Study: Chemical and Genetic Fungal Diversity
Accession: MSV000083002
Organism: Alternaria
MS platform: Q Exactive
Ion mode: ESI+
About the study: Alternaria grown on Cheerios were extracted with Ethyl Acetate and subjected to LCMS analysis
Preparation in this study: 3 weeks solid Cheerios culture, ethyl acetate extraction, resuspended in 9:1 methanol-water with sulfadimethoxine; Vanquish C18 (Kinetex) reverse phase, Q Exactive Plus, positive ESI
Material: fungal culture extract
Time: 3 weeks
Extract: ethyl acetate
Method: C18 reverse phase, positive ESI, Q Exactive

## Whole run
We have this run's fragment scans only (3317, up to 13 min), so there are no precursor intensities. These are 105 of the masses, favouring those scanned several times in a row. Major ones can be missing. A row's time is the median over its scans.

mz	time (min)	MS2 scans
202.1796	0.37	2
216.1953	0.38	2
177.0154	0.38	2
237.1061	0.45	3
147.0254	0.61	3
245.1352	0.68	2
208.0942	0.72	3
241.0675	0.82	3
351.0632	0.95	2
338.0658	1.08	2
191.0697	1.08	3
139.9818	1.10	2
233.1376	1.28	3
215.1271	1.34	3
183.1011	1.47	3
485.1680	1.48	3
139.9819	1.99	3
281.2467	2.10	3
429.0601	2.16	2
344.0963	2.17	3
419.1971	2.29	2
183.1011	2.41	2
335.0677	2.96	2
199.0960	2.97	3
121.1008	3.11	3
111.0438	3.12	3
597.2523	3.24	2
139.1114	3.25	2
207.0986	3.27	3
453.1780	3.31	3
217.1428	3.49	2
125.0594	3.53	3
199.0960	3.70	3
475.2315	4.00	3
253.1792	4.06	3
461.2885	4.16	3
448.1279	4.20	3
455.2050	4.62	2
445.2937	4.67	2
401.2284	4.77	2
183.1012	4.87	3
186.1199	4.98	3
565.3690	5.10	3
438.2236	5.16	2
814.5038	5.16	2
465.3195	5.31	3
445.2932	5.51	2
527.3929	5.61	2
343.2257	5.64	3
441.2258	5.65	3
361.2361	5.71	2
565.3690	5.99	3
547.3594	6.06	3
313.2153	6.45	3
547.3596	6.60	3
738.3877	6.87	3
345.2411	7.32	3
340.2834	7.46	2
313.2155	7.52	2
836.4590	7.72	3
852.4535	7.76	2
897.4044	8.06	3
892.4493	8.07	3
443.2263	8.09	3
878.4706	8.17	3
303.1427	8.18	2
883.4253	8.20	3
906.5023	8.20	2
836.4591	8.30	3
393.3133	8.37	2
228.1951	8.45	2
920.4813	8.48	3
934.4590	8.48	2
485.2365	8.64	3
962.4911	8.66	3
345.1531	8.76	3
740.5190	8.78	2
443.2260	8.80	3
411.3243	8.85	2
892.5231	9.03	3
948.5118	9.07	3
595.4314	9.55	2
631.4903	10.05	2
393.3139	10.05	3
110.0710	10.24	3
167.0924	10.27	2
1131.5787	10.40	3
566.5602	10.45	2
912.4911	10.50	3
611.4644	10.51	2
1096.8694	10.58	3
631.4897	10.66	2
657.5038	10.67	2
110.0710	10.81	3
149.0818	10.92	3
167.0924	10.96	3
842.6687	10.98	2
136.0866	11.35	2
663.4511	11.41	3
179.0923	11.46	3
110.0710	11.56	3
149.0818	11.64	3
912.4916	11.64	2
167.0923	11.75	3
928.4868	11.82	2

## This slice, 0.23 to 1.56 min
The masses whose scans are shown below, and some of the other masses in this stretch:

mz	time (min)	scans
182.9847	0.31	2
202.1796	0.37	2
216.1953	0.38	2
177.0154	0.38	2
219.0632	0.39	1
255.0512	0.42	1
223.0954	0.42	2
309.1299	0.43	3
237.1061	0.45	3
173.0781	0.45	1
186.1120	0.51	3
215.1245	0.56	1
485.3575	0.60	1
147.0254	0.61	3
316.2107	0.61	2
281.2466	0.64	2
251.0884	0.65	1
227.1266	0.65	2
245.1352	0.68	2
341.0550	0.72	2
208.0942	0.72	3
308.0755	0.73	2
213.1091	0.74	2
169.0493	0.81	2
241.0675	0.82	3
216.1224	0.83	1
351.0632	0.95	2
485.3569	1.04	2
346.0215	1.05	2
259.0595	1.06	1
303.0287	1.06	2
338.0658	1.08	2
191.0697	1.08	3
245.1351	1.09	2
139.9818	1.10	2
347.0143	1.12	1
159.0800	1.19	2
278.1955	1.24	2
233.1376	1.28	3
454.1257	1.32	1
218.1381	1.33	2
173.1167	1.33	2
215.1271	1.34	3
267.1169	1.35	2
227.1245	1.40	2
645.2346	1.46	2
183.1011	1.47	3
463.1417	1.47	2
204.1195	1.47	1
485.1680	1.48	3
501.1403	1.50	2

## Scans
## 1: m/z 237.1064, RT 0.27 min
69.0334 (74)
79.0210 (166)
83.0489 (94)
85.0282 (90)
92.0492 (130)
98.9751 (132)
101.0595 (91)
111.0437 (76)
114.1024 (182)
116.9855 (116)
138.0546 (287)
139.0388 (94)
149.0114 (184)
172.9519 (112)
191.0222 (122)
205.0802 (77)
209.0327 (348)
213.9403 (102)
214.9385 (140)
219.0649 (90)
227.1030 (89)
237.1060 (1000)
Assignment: Ion formula C7H14N6NaO2+; adduct and structure open. This ion alone may not settle the call.

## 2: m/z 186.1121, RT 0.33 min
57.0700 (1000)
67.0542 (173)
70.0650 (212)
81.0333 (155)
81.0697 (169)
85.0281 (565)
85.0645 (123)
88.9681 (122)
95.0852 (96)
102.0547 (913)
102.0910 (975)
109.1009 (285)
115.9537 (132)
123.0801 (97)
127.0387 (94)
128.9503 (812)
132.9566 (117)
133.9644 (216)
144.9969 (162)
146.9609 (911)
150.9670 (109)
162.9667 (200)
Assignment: Ion C9H16NO3+, likely [M+H]+ of C9H15NO3; structure open.
Peak formulas, by exact mass: 57.0700: C4H9+ (C5H7NO3 lost); 67.0542: C5H7+ (C4H9NO3 lost); 70.0650: C4H8N+ (C5H8O3 lost); 81.0333: C5H5O+ (C4H11NO2 lost); 81.0697: C6H9+ (C3H7NO3 lost); 85.0281: C4H5O2+ (C5H11NO lost); 85.0645: C5H9O+ (C4H7NO2 lost); 95.0852: C7H11+ (C2H5NO3 lost); 102.0547: C4H8NO2+ (C5H8O lost); 102.0910: C5H12NO+ (C4H4O2 lost); 109.1009: C8H13+ (CH3NO3 lost); 123.0801: C8H11O+ (CH5NO2 lost); 127.0387: C6H7O3+ (C3H9N lost)
Structure candidates for C9H15NO3 [M+H]+, most likely first: CC(=O)CC(=O)NC(=O)CC(C)C (in silico), p=0.07; 2-methyl-N-(3-oxobutanoyl)butanamide, CCC(C)C(=O)NC(=O)CC(C)=O, p=0.06; N-(3-oxobutanoyl)pentanamide, CCCCC(=O)NC(=O)CC(C)=O, p=0.04; other, p=0.83

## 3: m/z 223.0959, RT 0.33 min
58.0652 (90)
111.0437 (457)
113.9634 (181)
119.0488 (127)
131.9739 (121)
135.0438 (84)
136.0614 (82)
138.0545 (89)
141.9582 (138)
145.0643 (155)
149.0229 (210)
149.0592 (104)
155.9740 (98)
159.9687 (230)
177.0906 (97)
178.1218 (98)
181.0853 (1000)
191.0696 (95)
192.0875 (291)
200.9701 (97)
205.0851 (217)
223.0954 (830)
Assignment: Ion C12H15O4+, likely [M+H]+ of C12H14O4; structure open.
Peak formulas, by exact mass: 111.0437: C6H7O2+ (C6H8O2 lost); 119.0488: C8H7O+ (C4H8O3 lost); 135.0438: C8H7O2+ (C4H8O2 lost); 145.0643: C10H9O+ (C2H6O3 lost); 149.0229: C8H5O3+ (C4H10O lost); 149.0592: C9H9O2+ (C3H6O2 lost); 177.0906: C11H13O2+ (CH2O2 lost); 181.0853: C10H13O3+ (C2H2O lost); 191.0696: C11H11O3+ (CH4O lost); 205.0851: C12H13O3+ (H2O lost); 223.0954: precursor

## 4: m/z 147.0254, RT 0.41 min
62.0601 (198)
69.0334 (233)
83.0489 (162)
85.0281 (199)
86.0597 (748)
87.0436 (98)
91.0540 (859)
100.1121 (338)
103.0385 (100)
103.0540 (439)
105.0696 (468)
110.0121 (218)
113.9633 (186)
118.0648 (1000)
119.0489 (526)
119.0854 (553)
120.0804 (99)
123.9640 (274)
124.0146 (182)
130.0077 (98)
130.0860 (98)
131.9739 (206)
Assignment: Unassigned.

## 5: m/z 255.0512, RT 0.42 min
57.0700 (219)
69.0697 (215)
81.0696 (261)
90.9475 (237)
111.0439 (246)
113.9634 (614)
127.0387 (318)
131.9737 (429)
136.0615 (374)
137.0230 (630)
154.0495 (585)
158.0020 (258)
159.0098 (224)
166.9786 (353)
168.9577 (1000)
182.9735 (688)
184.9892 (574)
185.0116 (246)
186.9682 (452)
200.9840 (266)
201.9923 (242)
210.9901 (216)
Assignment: Low-mass fragments fit 154.0495 C7H8NO3+, 136.0615 C5H6N5+, 127.0387 C6H7O3+, 111.0439 C6H7O2+, 81.0696 C6H9+, 69.0697 C5H9+, 57.0700 C4H9+.

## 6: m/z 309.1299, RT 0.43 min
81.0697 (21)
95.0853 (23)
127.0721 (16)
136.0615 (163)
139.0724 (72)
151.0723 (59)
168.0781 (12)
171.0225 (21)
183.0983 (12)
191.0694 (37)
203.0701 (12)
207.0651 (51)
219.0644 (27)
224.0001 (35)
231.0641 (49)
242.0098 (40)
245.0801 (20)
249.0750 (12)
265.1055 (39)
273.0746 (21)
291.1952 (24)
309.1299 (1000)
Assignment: Ion C12H17N6O4+, likely [M+H]+ of C12H16N6O4; structure open. A better scan would help confirm this.
Peak formulas, by exact mass: 81.0697: C6H9+; 95.0853: C7H11+; 136.0615: C5H6N5+ (C7H11NO4 lost); 183.0983: C6H11N6O+ (C6H6O3 lost); 231.0641: C11H9N3O3+•; 309.1299: precursor
Structure candidates for C12H16N6O4 [M+H]+, most likely first: NECA, CCNC(=O)C1OC(n2cnc3c(N)ncnc32)C(O)C1O, p=0.22; other, p=0.78

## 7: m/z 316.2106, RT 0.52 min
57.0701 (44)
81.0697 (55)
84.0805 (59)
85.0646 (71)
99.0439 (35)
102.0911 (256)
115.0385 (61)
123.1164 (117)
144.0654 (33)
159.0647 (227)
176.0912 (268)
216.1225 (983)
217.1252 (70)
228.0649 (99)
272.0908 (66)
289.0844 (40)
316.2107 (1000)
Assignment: Tentatively COC(=O)CCC(=O)OCCN1C(C)(C)CC(O)CC1(C)C (C16H29NO5, [M+H]+).
Peak formulas, by exact mass: 57.0701: C4H9+; 81.0697: C6H9+; 84.0805: C5H10N+; 85.0646: C5H9O+; 102.0911: C5H12NO+; 115.0385: C5H7O3+; 123.1164: C9H15+ (C7H15NO5 lost); 159.0647: C7H11O4+ (C9H19NO lost); 176.0912: C7H14NO4+ (C9H16O lost); 216.1225: C10H18NO4+ (C6H12O lost); 316.2107: precursor
Structure candidates for C16H29NO5 [M+H]+, most likely first: COC(=O)CCC(=O)OCCN1C(C)(C)CC(O)CC1(C)C, p=0.63; C=C(CC(=O)OC)OOCCN1C(C)(C)CC(O)CC1(C)C, p=0.06; COC(=O)CCC(=O)OCCN1C(C)(C)CCC(O)C1(C)C, p=0.03; other, p=0.28

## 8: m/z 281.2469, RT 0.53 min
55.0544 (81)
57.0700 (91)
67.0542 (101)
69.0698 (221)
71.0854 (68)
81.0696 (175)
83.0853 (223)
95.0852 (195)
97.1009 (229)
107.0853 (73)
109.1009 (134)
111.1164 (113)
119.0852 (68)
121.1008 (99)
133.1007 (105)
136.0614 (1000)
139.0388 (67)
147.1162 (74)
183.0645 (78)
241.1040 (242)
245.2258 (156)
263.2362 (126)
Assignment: Ion formula C18H33O2+; adduct and structure open.
Peak formulas, by exact mass: 55.0544: C4H7+; 57.0700: C4H9+; 67.0542: C5H7+; 69.0698: C5H9+; 71.0854: C5H11+; 81.0696: C6H9+; 83.0853: C6H11+ (C12H22O2 lost); 95.0852: C7H11+ (C11H22O2 lost); 97.1009: C7H13+ (C11H20O2 lost); 107.0853: C8H11+ (C10H22O2 lost); 109.1009: C8H13+ (C10H20O2 lost); 111.1164: C8H15+ (C10H18O2 lost); 119.0852: C9H11+; 133.1007: C10H13+; 147.1162: C11H15+; 245.2258: C18H29+ (2 H2O lost); 263.2362: C18H31O+ (H2O lost)

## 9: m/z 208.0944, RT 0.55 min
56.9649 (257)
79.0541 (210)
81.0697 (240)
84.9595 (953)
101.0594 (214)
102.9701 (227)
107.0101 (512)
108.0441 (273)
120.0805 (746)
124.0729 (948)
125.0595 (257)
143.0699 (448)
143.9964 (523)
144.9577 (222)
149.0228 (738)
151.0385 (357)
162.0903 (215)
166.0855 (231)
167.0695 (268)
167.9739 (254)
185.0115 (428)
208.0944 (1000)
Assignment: Tentative composition C9H15NNaO3+. This ion alone may not settle the call.
Peak formulas, by exact mass: 79.0541: C6H7+ (C3H8NNaO3 lost); 81.0697: C6H9+ (C3H6NNaO3 lost); 101.0594: C5H9O2+ (C4H6NNaO lost); 107.0101: C4H4NaO2+ (C5H11NO lost); 108.0441: C6H6NO+; 120.0805: C8H10N+; 124.0729: C5H11NNaO+ (C4H4O2 lost); 125.0595: C7H9O2+ (C2H6NNaO lost); 143.0699: C7H11O3+ (C2H4NNa lost); 166.0855: C9H12NO2+; 167.0695: C9H11O3+; 208.0944: precursor

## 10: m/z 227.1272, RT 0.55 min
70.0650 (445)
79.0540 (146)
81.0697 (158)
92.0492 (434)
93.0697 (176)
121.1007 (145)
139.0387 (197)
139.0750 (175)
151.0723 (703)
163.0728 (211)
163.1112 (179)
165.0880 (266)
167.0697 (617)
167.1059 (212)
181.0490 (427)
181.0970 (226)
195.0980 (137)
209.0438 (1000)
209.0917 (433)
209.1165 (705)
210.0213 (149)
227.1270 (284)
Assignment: Losses from the precursor: H2O to 209.1165, C2H4O2 to 167.1059, CH2O2 + H2O to 163.1112, C6H10O4 to 81.0697. Low-mass fragments fit 163.1112 C11H15O+, 139.0750 C8H11O2+, 139.0387 C7H7O3+, 93.0697 C7H9+, 92.0492 C6H6N+, 81.0697 C6H9+, 79.0540 C6H7+, 70.0650 C4H8N+.

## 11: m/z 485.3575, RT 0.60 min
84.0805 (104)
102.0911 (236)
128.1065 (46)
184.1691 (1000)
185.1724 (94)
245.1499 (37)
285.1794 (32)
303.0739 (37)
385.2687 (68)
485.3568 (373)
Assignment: Tentative composition C26H49N2O6+.
Peak formulas, by exact mass: 84.0805: C5H10N+; 102.0911: C5H12NO+; 128.1065: C7H14NO+; 184.1691: C11H22NO+; 385.2687: C20H37N2O5+ (C6H12O lost); 485.3568: precursor
Structure candidates for C26H48N2O6 [M+H]+, most likely first: CC1(C)CC(O)CC(C)(C)N1CCOC(=O)CCC(=O)OCCN1C(C)(C)CC(O)CC1(C)C (in silico), p=0.16; other, p=0.84

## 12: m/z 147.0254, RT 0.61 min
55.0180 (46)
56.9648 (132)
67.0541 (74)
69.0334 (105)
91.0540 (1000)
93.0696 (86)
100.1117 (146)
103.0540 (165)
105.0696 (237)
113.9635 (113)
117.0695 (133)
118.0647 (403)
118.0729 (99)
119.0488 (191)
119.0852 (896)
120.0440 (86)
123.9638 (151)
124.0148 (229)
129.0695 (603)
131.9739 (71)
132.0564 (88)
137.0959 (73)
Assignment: Unknown.

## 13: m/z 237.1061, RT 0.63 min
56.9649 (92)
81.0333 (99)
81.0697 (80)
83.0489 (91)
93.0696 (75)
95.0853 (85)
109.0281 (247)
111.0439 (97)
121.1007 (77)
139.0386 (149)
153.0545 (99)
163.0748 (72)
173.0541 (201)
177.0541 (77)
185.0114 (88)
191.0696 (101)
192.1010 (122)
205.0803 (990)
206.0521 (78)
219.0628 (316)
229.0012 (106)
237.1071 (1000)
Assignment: Losses from the precursor: CH4O to 205.0803. Low-mass fragments fit 95.0853 C7H11+, 93.0696 C7H9+, 83.0489 C5H7O+, 81.0697 C6H9+, 81.0333 C5H5O+.

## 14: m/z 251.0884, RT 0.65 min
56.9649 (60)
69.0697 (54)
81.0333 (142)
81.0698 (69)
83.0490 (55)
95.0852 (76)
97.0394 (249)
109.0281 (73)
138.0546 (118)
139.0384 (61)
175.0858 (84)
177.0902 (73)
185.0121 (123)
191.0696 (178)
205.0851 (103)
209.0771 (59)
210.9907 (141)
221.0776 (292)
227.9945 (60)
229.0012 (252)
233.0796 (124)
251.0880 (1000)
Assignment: Tentative composition C11H16NaO5+.

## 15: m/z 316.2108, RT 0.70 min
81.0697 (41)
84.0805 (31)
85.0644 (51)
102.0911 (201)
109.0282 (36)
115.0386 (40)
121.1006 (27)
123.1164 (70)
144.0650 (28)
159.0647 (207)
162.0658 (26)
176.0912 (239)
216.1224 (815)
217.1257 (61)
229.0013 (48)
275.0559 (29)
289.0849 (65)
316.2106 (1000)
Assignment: Tentatively COC(=O)CCC(=O)OCCN1C(C)(C)CC(O)CC1(C)C (C16H29NO5, [M+H]+).
Peak formulas, by exact mass: 81.0697: C6H9+; 85.0644: C5H9O+; 102.0911: C5H12NO+; 109.0282: C6H5O2+; 115.0386: C5H7O3+; 123.1164: C9H15+ (C7H15NO5 lost); 159.0647: C7H11O4+ (C9H19NO lost); 176.0912: C7H14NO4+ (C9H16O lost); 216.1224: C10H18NO4+ (C6H12O lost); 316.2106: precursor
Structure candidates for C16H29NO5 [M+H]+, most likely first: COC(=O)CCC(=O)OCCN1C(C)(C)CC(O)CC1(C)C, p=0.63; C=C(CC(=O)OC)OOCCN1C(C)(C)CC(O)CC1(C)C, p=0.06; COC(=O)CCC(=O)OCCN1C(C)(C)CCC(O)C1(C)C, p=0.03; other, p=0.28

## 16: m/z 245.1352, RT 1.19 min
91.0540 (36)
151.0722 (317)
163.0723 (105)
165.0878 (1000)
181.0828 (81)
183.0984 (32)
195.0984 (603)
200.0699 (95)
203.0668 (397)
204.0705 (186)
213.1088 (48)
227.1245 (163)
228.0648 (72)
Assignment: Tentative composition C8H17N6O3+.
Peak formulas, by exact mass: 163.0723: C6H7N6+; 165.0878: C6H9N6+; 181.0828: C6H9N6O+; 195.0984: C7H11N6O+; 213.1088: C7H13N6O2+ (CH4O lost); 227.1245: C8H15N6O2+ (H2O lost)

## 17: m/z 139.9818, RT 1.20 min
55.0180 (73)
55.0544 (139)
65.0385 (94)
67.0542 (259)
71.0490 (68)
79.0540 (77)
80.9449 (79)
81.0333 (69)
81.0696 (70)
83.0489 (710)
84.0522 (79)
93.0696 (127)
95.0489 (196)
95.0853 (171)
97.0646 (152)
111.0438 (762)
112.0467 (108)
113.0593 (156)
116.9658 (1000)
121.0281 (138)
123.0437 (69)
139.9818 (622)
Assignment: Unassigned.

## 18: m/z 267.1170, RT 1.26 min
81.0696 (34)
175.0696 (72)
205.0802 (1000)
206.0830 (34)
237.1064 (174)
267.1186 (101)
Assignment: Ion C8H16N6NaO3+, likely [M+Na]+ of C8H16N6O3; structure open.
Peak formulas, by exact mass: 205.0802: C6H10N6NaO+ (C2H6O2 lost); 237.1064: C7H14N6NaO2+ (CH2O lost); 267.1186: precursor
Structure candidates for C8H16N6O3 [M+Na]+, most likely first: COCN(COC)c1nc(N)nc(NCO)n1, p=0.47; COCNc1nc(NCO)nc(NCOC)n1, p=0.10; COCNc1nc(N)nc(N(CO)COC)n1, p=0.05; other, p=0.38

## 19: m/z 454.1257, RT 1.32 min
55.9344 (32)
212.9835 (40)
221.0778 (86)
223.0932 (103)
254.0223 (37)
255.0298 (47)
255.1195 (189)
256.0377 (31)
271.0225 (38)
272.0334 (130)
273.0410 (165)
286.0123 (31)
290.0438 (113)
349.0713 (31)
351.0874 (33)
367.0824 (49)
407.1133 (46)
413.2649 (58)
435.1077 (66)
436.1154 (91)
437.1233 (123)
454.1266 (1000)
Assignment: Formula only (level 4): ion C20H17FN7O5+; adduct uncertain.
Peak formulas, by exact mass: 223.0932: C8H11N6O2+; 349.0713: C18H10FN4O3+ (C2H7N3O2 lost); 351.0874: C18H12FN4O3+ (C2H5N3O2 lost); 367.0824: C18H12FN4O4+ (C2H5N3O lost); 407.1133: C19H14FN7O3+•; 435.1077: C20H14FN7O4+•; 436.1154: C20H15FN7O4+ (H2O lost); 437.1233: C20H16FN7O4+•; 454.1266: precursor

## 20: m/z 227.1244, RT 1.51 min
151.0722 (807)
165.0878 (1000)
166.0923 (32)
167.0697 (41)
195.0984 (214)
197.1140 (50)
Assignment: Losses from the precursor: CH4O to 195.0984.

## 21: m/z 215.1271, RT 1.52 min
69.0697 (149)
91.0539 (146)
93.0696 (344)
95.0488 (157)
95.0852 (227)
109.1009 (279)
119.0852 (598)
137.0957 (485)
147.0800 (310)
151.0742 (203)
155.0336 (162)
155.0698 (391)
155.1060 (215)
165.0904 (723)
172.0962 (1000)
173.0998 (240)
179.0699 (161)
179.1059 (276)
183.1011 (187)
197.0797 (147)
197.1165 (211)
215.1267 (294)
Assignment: Losses from the precursor: H2O to 197.1165, CH4O to 183.1011, 2 H2O to 179.1059, C2H4O2 to 155.1060. Low-mass fragments fit 172.0962 C8H14NO3+, 155.1060 C9H15O2+, 155.0698 C8H11O3+, 137.0957 C9H13O+, 109.1009 C8H13+, 95.0852 C7H11+, 95.0488 C6H7O+, 93.0696 C7H9+, 69.0697 C5H9+.

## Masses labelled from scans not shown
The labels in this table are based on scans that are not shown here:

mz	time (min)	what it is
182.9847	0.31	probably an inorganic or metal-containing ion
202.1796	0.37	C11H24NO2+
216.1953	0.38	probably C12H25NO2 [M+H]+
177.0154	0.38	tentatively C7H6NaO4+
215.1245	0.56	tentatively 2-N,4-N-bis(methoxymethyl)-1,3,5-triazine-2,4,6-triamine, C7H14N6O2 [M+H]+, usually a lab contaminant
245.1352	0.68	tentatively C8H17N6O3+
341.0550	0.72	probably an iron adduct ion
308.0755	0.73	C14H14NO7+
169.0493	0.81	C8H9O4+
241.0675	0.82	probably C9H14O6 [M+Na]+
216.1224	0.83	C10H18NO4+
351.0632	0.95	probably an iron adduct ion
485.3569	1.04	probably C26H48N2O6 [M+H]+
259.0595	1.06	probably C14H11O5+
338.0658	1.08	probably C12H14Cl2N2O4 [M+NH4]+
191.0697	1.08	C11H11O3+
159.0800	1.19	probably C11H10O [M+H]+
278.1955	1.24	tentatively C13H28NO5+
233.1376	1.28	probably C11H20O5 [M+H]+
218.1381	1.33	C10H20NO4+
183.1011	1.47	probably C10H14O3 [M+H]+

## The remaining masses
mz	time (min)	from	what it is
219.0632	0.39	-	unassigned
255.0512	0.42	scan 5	unassigned
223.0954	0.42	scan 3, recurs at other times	probably C12H14O4 [M+H]+ (perhaps background, or a peak's tail)
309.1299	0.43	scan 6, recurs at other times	probably C12H16N6O4 [M+H]+ (perhaps background, or a peak's tail)
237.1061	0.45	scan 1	probably C7H14N6NaO2+
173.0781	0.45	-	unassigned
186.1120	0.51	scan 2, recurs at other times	probably C9H15NO3 [M+H]+ (perhaps background, or a peak's tail)
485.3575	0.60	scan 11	tentatively C26H49N2O6+
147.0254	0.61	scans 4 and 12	unassigned
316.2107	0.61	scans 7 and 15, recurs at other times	tentatively COC(=O)CCC(=O)OCCN1C(C)(C)CC(O)CC1(C)C, C16H29NO5 [M+H]+, usually a lab contaminant (perhaps background, or a peak's tail)
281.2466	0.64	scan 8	C18H33O2+
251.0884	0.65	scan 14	tentatively C11H16NaO5+
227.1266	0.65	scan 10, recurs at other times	unassigned (perhaps background, or a peak's tail)
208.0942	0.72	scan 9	tentatively C9H15NNaO3+
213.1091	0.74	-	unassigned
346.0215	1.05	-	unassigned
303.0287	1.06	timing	probably [M+H-H2O]+ of the molecule that gives 338.0658 (C12H14Cl2N2O4)
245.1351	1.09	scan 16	tentatively C8H17N6O3+
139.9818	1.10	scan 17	unassigned
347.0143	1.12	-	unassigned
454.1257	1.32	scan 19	C20H17FN7O5+
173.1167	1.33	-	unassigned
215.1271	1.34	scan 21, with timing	probably [M+H-H2O]+ of the molecule that gives 233.1376 (C11H20O5)
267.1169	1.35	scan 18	probably C8H16N6O3 [M+Na]+
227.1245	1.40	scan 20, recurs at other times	unassigned (perhaps background, or a peak's tail)
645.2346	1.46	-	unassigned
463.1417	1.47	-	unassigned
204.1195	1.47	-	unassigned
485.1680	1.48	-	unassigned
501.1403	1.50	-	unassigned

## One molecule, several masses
- At 1.08 min, 2 masses probably come from one molecule, C12H14Cl2N2O4: 338.0658 [M+NH4]+ and 303.0287 [M+H-H2O]+.
- At 1.28 min, 2 masses probably come from one molecule, C11H20O5: 233.1376 [M+H]+ and 215.1271 [M+H-H2O]+.